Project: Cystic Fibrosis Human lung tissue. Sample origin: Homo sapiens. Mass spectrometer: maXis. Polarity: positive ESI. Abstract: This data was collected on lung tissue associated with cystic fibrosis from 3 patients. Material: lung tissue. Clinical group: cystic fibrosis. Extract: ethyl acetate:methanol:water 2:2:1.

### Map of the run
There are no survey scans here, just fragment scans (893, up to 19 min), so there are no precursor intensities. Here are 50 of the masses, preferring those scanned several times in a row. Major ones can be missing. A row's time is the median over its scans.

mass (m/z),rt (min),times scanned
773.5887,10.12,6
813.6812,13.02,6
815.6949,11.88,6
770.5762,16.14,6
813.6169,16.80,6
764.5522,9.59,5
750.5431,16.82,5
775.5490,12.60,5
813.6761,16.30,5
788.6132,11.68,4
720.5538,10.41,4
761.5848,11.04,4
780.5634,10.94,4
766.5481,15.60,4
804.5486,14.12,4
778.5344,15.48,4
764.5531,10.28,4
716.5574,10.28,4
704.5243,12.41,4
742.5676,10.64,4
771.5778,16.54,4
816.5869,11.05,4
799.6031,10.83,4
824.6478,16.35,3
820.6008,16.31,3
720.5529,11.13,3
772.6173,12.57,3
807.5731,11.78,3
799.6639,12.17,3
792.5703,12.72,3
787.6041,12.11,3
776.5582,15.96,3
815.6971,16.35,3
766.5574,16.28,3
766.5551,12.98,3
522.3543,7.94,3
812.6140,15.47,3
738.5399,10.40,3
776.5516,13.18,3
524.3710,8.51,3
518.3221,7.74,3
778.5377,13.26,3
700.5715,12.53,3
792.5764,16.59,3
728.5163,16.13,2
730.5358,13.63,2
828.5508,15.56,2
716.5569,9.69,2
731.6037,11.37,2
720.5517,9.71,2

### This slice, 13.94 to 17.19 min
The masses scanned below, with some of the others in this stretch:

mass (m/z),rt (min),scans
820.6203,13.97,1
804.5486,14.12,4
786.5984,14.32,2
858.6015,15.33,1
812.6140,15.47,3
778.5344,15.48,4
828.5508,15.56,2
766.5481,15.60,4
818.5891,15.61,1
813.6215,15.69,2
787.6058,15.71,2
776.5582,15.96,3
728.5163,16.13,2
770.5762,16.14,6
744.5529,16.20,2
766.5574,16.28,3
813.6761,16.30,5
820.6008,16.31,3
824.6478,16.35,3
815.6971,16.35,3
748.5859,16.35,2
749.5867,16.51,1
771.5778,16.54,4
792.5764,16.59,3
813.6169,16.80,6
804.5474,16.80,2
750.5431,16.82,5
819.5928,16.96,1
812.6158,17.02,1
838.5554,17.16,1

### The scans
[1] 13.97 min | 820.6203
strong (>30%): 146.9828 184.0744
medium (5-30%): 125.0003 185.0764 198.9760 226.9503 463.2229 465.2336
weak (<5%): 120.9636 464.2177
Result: Likely the lipid PC O-40:6 (C48H86NO7P, [M+H]+). (p = 0.72)

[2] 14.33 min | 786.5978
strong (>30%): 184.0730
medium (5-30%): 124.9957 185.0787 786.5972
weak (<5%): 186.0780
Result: The ion is C44H85NO8P+. (p = 0.96) Class: Glycerophospholipids. A better scan would help confirm this.

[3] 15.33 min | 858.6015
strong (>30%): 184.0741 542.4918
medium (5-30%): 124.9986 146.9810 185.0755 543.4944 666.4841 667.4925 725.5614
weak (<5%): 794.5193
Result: Ion C50H85NO8P+, likely [M+H]+ of C50H84NO8P; structure open. (p = 0.85). Class: Glycerophospholipids.
Peak assignments:
  542.4918 = C36H64NO2+
  666.4841 = C38H69NO6P+
  725.5614 = C46H78O4P+

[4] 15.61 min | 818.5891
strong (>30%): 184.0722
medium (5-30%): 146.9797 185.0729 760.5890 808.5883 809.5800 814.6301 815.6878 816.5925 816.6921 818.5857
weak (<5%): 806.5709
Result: A weak lead: PC 36:2;O2, C44H84NO10P, [M+H]+. This spectrum alone may not be enough to confirm it. (p = 0.54)

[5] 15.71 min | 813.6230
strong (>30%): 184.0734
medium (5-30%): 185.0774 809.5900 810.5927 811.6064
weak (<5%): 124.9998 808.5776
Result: A weak lead: PC 38:3, C46H86NO8P, [M+H]+. What was isolated is the M+1 isotope of that ion. (p = 0.58)

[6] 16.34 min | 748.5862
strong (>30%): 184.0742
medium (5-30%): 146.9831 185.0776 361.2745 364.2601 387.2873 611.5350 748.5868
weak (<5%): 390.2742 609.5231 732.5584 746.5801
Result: Ion C41H83NO8P+, likely [M+H]+ of C41H82NO8P; structure open. (p = 0.89).
Peak assignments:
  361.2745 = C23H37O3+
  387.2873 = C25H39O3+
  390.2742 = C20H41NO4P+
  609.5231 = C34H74O6P+

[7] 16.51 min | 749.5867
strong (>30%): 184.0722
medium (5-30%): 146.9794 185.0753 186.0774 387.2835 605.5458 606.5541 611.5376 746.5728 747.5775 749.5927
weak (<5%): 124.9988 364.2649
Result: Likely the lipid PC 33:0 (C41H82NO8P, [M+H]+). What was isolated is the M+1 isotope of that ion. (p = 0.82)

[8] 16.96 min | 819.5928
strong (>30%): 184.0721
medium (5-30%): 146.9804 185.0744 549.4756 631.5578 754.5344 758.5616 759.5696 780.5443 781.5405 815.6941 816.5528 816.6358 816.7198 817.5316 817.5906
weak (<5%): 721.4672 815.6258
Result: [M+H]+ of PC 36:2;O2, C44H84NO10P. What was isolated is the M+1 isotope of that ion. (p = 0.90)

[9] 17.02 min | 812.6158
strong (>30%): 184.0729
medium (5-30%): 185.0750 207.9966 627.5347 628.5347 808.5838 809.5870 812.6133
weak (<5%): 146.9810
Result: Ion C46H87NO8P+, likely [M+H]+ of C46H86NO8P; structure open. (p = 0.98). Class: Glycerophospholipids.
Peak assignments:
  627.5347 = C41H71O4+
  812.6133 = precursor

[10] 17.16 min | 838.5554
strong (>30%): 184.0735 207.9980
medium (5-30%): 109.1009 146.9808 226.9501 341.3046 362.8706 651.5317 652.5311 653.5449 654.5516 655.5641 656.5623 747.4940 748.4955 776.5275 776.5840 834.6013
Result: Likely the lipid PS 40:5 (C46H80NO10P, [M+H]+). (p = 0.76).
Peak assignments:
  109.1009 = C8H13+
  207.9980 = C5H7NO6P+
  341.3046 = C21H41O3+
  654.5516 = C39H77NO4P+
  655.5641 = C43H75O4+
  656.5623 = C42H74NO4+
  747.4940 = C43H72O8P+ (C3H9NO2 lost)

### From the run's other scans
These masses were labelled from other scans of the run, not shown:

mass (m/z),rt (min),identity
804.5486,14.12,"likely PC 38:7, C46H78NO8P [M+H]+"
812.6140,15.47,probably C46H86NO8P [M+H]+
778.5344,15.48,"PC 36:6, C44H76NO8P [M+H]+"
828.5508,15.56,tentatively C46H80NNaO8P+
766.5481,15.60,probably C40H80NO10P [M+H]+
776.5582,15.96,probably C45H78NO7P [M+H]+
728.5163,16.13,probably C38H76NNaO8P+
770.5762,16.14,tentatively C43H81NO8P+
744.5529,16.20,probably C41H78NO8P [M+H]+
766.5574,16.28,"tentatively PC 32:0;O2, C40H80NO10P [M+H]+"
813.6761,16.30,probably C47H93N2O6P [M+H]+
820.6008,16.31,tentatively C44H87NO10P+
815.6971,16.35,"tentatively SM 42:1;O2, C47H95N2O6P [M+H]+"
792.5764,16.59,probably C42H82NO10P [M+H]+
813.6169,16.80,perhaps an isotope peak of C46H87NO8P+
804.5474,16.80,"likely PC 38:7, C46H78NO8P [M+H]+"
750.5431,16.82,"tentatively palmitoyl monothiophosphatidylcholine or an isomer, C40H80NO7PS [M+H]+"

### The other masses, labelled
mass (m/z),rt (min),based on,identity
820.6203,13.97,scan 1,"likely PC O-40:6, C48H86NO7P [M+H]+"
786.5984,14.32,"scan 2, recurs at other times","probably C44H85NO8P+ (perhaps background, or a peak's tail)"
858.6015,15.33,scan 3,probably C50H84NO8P [M+H]+
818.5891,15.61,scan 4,"tentatively PC 36:2;O2, C44H84NO10P [M+H]+"
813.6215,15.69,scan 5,perhaps an isotope peak of C46H87NO8P+
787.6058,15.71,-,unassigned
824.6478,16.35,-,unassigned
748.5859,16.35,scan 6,probably C41H82NO8P [M+H]+
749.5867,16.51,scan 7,perhaps an isotope peak of C41H83NO8P+
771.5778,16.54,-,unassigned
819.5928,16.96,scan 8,perhaps an isotope peak of C44H85NO10P+
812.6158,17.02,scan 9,probably C46H86NO8P [M+H]+
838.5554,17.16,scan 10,"likely PS 40:5, C46H80NO10P [M+H]+"